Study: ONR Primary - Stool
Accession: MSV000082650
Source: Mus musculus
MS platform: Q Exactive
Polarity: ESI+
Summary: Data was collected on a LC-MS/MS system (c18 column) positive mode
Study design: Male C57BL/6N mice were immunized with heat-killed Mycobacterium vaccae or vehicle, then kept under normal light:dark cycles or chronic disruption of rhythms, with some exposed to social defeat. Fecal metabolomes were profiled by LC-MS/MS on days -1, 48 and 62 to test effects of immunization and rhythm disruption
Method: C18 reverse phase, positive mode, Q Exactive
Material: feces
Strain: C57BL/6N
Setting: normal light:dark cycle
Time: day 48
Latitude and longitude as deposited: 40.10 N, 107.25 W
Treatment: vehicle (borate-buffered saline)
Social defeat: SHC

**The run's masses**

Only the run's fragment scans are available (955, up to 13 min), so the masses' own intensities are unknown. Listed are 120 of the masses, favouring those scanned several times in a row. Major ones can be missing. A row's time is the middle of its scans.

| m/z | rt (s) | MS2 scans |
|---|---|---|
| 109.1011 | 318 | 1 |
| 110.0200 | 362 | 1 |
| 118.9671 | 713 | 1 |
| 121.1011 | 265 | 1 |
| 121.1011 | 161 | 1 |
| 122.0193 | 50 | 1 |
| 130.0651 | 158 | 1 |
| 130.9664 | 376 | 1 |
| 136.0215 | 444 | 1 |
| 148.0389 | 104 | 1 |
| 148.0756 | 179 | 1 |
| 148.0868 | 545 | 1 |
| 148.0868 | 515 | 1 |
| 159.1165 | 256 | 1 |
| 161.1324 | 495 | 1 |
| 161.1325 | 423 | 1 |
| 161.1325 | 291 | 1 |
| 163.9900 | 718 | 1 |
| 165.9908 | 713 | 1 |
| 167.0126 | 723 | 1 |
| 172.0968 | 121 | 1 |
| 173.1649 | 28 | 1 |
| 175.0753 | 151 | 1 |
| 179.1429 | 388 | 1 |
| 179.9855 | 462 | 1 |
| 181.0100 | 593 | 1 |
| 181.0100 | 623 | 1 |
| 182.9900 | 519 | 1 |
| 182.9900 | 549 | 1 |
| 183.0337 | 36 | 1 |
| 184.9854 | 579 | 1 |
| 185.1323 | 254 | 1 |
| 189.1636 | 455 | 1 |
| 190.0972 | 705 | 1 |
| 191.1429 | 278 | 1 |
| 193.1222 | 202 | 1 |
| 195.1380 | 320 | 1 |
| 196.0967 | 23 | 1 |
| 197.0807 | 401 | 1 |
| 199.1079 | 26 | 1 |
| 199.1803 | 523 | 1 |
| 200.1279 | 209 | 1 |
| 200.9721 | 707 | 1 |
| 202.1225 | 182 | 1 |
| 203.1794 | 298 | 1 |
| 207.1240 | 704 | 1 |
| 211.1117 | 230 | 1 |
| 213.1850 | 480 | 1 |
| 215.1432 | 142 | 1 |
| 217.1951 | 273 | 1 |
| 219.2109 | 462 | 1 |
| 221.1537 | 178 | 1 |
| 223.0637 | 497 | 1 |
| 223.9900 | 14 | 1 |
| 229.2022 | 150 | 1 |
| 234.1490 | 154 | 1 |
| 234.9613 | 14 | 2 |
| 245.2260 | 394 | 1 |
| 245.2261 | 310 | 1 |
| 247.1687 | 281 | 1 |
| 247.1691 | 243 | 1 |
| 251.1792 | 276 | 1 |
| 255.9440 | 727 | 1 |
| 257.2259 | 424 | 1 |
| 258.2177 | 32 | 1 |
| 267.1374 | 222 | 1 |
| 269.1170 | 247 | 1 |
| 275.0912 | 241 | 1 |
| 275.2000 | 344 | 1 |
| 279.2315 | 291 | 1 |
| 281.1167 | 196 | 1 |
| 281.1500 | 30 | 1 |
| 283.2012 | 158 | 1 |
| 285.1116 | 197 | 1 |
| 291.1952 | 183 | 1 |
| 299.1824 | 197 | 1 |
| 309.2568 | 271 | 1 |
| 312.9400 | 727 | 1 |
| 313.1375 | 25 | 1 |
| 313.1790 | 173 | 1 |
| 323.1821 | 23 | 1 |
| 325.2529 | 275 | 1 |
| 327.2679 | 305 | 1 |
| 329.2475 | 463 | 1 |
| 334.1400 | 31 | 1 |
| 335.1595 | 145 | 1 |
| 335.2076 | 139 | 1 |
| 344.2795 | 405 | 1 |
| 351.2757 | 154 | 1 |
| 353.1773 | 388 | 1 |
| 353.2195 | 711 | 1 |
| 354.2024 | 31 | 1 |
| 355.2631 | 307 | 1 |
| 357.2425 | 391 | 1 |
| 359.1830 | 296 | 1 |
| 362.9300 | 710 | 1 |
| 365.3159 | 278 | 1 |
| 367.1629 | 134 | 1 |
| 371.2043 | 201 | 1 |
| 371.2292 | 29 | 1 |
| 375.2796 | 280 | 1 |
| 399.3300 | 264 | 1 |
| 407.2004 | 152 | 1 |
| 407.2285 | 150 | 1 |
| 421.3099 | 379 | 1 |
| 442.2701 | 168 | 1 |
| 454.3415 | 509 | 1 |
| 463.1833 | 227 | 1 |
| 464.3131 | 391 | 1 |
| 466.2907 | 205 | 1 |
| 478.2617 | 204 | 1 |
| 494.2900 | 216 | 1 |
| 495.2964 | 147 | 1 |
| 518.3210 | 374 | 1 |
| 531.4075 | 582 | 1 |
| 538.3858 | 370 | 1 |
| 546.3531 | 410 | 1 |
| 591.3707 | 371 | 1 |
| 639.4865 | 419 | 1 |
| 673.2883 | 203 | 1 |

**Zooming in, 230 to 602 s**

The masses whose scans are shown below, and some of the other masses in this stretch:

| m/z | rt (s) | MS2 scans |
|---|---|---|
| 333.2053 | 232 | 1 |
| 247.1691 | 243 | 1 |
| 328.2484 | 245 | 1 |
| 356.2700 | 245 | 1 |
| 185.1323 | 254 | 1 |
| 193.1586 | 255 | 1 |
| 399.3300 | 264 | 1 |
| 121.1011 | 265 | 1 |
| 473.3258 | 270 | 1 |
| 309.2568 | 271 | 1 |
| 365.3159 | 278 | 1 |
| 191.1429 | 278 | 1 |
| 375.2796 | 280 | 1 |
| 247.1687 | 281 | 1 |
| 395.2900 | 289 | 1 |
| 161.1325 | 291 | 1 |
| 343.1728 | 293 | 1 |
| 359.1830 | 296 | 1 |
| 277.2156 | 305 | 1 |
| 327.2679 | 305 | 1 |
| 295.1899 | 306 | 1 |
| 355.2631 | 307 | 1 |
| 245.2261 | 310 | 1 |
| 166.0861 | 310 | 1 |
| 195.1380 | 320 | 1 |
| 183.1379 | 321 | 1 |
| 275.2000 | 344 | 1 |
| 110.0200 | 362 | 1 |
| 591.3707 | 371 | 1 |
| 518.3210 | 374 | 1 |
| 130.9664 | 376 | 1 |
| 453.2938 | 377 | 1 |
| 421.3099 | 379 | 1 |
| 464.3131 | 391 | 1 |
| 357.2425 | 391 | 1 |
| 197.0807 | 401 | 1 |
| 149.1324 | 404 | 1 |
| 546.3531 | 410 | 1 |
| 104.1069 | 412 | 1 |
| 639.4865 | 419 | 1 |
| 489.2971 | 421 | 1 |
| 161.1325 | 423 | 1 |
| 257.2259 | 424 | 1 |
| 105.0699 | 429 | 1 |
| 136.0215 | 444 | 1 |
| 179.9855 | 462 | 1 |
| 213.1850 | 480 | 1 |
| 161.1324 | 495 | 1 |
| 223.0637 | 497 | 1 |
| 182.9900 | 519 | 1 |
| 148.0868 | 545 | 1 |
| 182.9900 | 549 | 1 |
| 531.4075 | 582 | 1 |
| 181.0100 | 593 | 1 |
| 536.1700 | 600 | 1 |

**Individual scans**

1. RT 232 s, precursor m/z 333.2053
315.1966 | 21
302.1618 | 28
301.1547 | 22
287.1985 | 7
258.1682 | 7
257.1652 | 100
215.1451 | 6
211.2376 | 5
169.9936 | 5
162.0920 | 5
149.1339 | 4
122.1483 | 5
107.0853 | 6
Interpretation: Ion formula C20H29O4+; adduct and structure open. This scan alone may not settle the call. Some main peaks are unassigned, so the spectrum may be mixed.

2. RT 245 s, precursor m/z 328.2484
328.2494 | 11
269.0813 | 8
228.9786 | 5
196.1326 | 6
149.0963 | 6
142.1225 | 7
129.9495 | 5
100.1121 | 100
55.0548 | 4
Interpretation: Ion formula probably C18H34NO4+. Estimated probability 0.74.
Fragment ions: 55.0548: C4H7+; 100.1121: C6H14N+; 142.1225: C8H16NO+; 149.0963: C10H13O+; 196.1326: C11H18NO2+; 328.2494: C18H34NO4+ (precursor)

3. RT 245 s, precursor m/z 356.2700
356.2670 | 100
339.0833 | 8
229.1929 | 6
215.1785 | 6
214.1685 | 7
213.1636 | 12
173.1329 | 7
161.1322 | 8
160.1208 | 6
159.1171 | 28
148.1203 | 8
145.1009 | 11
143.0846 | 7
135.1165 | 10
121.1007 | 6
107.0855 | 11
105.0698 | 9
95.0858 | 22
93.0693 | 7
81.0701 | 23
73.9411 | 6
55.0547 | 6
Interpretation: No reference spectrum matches. Candidate ion formulas, none certain: C22H34N3O+, score 0.11. Low-mass fragments fit 173.1329 C13H17+, 161.1322 C12H17+, 159.1171 C12H15+, 145.1009 C11H13+, 135.1165 C10H15+, 121.1007 C9H13+, 107.0855 C8H11+, 105.0698 C8H9+, 95.0858 C7H11+, 93.0693 C7H9+, 81.0701 C6H9+, 55.0547 C4H7+.

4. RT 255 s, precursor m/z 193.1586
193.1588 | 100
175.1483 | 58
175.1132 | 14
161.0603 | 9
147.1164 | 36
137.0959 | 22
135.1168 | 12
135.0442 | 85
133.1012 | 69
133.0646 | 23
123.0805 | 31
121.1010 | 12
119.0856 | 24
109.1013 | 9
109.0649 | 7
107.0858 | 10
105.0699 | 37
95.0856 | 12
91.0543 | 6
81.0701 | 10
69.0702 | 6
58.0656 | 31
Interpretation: Ion formula C13H21O+; adduct and structure open. Estimated probability 0.99.
Fragment ions: 69.0702: C5H9+; 81.0701: C6H9+; 91.0543: C7H7+; 95.0856: C7H11+; 105.0699: C8H9+; 107.0858: C8H11+; 109.0649: C7H9O+; 109.1013: C8H13+; 119.0856: C9H11+; 121.1010: C9H13+; 123.0805: C8H11O+; 133.1012: C10H13+; 135.1168: C10H15+; 137.0959: C9H13O+; 147.1164: C11H15+; 175.1483: C13H19+; 193.1588: C13H21O+ (precursor)

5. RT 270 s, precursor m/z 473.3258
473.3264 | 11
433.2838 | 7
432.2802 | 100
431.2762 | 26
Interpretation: Ion formula probably C27H46NaO5+. Some main peaks are unassigned, so the spectrum may be mixed.

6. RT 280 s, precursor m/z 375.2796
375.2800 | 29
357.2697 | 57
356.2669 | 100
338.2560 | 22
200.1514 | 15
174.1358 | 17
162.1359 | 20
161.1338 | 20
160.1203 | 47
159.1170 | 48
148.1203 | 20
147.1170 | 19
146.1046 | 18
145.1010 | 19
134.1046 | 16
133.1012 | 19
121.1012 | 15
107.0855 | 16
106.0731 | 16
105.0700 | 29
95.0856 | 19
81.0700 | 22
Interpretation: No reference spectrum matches. No formula scored well. Precursor loses H2O to 357.2697. Low-mass fragments fit 159.1170 C12H15+, 147.1170 C11H15+, 145.1010 C11H13+, 133.1012 C10H13+, 121.1012 C9H13+, 107.0855 C8H11+, 105.0700 C8H9+, 95.0856 C7H11+, 81.0700 C6H9+.

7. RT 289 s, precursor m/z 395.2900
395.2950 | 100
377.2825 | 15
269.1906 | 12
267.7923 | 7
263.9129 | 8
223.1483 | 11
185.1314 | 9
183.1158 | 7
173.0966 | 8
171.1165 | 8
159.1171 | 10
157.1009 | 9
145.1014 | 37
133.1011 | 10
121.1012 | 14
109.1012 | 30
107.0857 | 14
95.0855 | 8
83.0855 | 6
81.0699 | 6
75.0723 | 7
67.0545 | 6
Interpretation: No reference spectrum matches. No formula scored well. Low-mass fragments fit 171.1165 C13H15+, 159.1171 C12H15+, 157.1009 C12H13+, 145.1014 C11H13+, 133.1011 C10H13+, 121.1012 C9H13+, 109.1012 C8H13+, 107.0857 C8H11+, 95.0855 C7H11+, 83.0855 C6H11+, 81.0699 C6H9+, 67.0545 C5H7+.

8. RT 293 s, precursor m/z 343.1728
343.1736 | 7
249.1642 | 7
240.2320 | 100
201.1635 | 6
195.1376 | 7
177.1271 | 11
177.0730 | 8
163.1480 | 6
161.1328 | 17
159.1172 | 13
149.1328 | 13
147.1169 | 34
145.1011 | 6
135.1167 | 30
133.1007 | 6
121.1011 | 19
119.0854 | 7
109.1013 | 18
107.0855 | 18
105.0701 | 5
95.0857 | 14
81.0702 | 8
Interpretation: Ion formula probably C21H27O2S+. Estimated probability 0.53.
Fragment ions: 81.0702: C6H9+; 95.0857: C7H11+; 105.0701: C8H9+; 107.0855: C8H11+; 109.1013: C8H13+; 119.0854: C9H11+; 121.1011: C9H13+; 133.1007: C10H13+; 135.1167: C10H15+; 145.1011: C11H13+; 147.1169: C11H15+; 149.1328: C11H17+; 159.1172: C12H15+; 161.1328: C12H17+; 163.1480: C12H19+; 177.0730: C11H13S+; 177.1271: C12H17O+; 195.1376: C12H19O2+; 201.1635: C15H21+; 249.1642: C19H21+; 343.1736: C21H27O2S+ (precursor)

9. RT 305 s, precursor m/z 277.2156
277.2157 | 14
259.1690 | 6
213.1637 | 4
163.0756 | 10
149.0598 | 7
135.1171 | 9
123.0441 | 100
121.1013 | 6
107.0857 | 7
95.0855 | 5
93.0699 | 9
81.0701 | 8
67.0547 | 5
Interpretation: Ion formula C18H29O2+; adduct and structure open. This scan alone may not settle the call. Estimated probability 0.94.
Fragment ions: 67.0547: C5H7+; 81.0701: C6H9+; 93.0699: C7H9+; 95.0855: C7H11+; 107.0857: C8H11+; 121.1013: C9H13+; 123.0441: C7H7O2+; 135.1171: C10H15+; 149.0598: C9H9O2+; 163.0756: C10H11O2+; 213.1637: C16H21+; 277.2157: C18H29O2+ (precursor)

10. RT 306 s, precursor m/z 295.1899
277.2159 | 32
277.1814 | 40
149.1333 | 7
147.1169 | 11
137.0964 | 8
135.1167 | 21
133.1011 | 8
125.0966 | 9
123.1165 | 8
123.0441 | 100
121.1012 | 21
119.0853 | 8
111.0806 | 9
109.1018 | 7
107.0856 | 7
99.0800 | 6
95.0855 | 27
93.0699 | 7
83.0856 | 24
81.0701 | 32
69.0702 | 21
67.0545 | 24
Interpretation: Likely formula C17H26O4 ([M+H]+, ion C17H27O4+). Estimated probability 0.85.
Candidates for C17H26O4 [M+H]+, with the chance of each: 0.17 O=C(O)CCCCCCCCCCc1cc(O)cc(O)c1 (in silico); 0.08 11-(3,4-dihydroxyphenyl)undecanoic acid, O=C(O)CCCCCCCCCCc1ccc(O)c(O)c1; 0.75 not listed
Fragment ions: 67.0545: C5H7+; 69.0702: C5H9+; 81.0701: C6H9+; 83.0856: C6H11+; 93.0699: C7H9+; 95.0855: C7H11+; 99.0800: C6H11O+; 107.0856: C8H11+; 109.1018: C8H13+; 111.0806: C7H11O+; 119.0853: C9H11+; 121.1012: C9H13+; 123.0441: C7H7O2+; 123.1165: C9H15+; 125.0966: C8H13O+; 133.1011: C10H13+; 135.1167: C10H15+; 137.0964: C9H13O+; 147.1169: C11H15+; 149.1333: C11H17+

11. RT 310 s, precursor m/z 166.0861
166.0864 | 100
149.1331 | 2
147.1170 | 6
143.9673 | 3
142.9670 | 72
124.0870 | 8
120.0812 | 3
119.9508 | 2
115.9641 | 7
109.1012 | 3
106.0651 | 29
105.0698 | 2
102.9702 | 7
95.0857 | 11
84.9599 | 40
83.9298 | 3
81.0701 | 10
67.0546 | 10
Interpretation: Likely formula C9H11NO2 ([M+H]+, ion C9H12NO2+).

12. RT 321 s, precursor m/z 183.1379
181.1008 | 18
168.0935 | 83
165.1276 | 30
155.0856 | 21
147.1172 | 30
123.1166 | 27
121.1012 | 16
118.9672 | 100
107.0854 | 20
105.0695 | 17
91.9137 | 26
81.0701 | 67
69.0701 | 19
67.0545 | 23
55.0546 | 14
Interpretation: Likely formula C11H18O2 ([M+H]+, ion C11H19O2+). Estimated probability 0.81.
Candidates for C11H18O2 [M+H]+, with the chance of each: 0.10 6-(3-hexenyl)tetrahydro-2H-pyran-2-one, CCC=CCCC1CCCC(=O)O1; 0.90 not listed
Fragment ions: 55.0546: C4H7+; 67.0545: C5H7+; 69.0701: C5H9+; 81.0701: C6H9+; 105.0695: C8H9+; 107.0854: C8H11+; 121.1012: C9H13+; 123.1166: C9H15+; 147.1172: C11H15+; 165.1276: C11H17O+

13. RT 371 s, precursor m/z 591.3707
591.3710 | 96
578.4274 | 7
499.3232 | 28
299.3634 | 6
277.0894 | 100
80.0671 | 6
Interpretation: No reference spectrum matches. Candidate ion formulas, none certain: C34H55O6S+, score 0.45.

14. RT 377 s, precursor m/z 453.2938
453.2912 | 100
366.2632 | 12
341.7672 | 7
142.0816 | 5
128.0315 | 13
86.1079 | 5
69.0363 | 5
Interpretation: Ion formula probably C22H42N2NaO6+. This scan alone may not settle the call. Estimated probability 0.88.
Fragment ions: 128.0315: C3H7NNaO3+; 453.2912: C22H42N2NaO6+ (precursor)

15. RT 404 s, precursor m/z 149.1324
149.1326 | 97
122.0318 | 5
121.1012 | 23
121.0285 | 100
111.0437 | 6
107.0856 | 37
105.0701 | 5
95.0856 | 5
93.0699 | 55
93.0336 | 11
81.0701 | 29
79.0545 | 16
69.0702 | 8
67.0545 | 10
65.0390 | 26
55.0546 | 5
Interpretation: Ion formula C11H17+; adduct and structure open. Estimated probability 1.00.
Fragment ions: 55.0546: C4H7+; 65.0390: C5H5+; 67.0545: C5H7+; 69.0702: C5H9+; 79.0545: C6H7+; 81.0701: C6H9+; 93.0699: C7H9+; 95.0856: C7H11+; 105.0701: C8H9+; 107.0856: C8H11+; 121.1012: C9H13+; 149.1326: C11H17+ (precursor)

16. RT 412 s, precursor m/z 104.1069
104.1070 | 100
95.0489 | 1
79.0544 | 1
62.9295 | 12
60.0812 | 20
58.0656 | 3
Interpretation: [M]+ of C5H14NO; probably Choline, C[N+](C)(C)CCO or a near isomer. Estimated probability 0.83. Likely class: Organonitrogen compounds.
Candidates for C5H14NO [M]+, with the chance of each: 0.46 Choline, C[N+](C)(C)CCO; 0.54 not listed
Fragment ions: 58.0656: C3H8N+; 60.0812: C3H10N+; 104.1070: C5H14NO+ (precursor)

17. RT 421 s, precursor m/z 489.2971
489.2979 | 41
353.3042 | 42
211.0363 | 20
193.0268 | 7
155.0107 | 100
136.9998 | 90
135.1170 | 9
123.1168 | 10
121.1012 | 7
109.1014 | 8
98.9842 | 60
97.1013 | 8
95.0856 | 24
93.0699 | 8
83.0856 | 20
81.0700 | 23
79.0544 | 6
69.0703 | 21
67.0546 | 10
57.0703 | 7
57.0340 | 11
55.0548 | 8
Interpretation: Ion formula probably C30H42NaO4+. Another ion of the same compound would help confirm this. Estimated probability 0.76.
Fragment ions: 55.0548: C4H7+; 57.0340: C3H5O+; 57.0703: C4H9+; 67.0546: C5H7+; 69.0703: C5H9+; 79.0544: C6H7+; 81.0700: C6H9+; 83.0856: C6H11+; 93.0699: C7H9+; 95.0856: C7H11+; 97.1013: C7H13+; 109.1014: C8H13+; 121.1012: C9H13+; 123.1168: C9H15+; 135.1170: C10H15+; 193.0268: C11H6NaO2+; 211.0363: C11H8NaO3+; 489.2979: C30H42NaO4+ (precursor)

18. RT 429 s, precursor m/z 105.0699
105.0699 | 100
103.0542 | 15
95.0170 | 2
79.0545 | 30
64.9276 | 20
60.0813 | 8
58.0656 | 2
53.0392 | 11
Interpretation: Ion formula C8H9+; adduct and structure open.

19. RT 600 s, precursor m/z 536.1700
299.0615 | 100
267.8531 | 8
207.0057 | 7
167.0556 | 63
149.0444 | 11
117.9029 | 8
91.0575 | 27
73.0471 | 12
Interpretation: Reads as siloxane background ion. Estimated probability 0.95.

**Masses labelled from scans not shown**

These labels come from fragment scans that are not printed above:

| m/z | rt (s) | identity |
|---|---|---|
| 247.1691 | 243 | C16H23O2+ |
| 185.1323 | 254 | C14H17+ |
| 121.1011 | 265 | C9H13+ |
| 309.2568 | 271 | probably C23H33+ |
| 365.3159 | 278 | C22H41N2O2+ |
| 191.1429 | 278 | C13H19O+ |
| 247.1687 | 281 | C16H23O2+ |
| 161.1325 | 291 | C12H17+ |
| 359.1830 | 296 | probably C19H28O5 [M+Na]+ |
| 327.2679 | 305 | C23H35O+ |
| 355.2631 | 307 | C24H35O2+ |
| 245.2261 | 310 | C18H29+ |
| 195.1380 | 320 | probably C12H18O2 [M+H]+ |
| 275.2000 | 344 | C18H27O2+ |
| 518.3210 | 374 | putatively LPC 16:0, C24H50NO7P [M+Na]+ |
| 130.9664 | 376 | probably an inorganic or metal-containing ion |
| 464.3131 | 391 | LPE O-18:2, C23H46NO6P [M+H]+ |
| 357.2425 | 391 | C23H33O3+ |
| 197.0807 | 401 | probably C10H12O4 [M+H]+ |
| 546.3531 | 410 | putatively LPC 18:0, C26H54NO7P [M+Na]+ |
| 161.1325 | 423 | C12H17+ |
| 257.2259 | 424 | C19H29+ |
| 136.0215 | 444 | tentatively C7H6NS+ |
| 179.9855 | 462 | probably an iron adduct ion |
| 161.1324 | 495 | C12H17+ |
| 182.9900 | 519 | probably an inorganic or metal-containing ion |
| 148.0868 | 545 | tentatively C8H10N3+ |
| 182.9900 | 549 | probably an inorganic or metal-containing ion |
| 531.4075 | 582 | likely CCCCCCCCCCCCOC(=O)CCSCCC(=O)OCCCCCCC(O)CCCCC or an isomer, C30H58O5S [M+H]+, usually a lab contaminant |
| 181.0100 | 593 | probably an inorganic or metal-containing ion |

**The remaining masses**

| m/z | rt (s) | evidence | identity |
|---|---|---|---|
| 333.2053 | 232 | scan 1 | probably C20H29O4+ (the spectrum may be mixed) |
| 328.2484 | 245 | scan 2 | tentatively C18H34NO4+ |
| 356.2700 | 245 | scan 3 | unlabelled |
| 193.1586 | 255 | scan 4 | C13H21O+ |
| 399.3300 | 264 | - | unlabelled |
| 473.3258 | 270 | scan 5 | tentatively C27H46NaO5+ (the spectrum may be mixed) |
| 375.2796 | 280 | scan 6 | unlabelled |
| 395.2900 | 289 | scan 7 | unlabelled |
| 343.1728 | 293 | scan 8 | tentatively C21H27O2S+ |
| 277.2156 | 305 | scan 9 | probably C18H29O2+ |
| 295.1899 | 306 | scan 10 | probably C17H26O4 [M+H]+ |
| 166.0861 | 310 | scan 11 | probably C9H11NO2 [M+H]+ |
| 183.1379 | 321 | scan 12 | probably C11H18O2 [M+H]+ |
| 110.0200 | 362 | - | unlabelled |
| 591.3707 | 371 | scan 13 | unlabelled |
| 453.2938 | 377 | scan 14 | tentatively C22H42N2NaO6+ |
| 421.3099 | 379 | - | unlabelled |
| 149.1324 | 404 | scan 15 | C11H17+ |
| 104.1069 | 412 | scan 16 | likely Choline or an isomer, C5H14NO [M]+ |
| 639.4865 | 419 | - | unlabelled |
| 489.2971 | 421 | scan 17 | tentatively C30H42NaO4+ |
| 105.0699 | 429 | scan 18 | probably C8H9+ |
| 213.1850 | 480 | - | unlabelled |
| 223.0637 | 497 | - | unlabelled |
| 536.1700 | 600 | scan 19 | probably a siloxane background ion |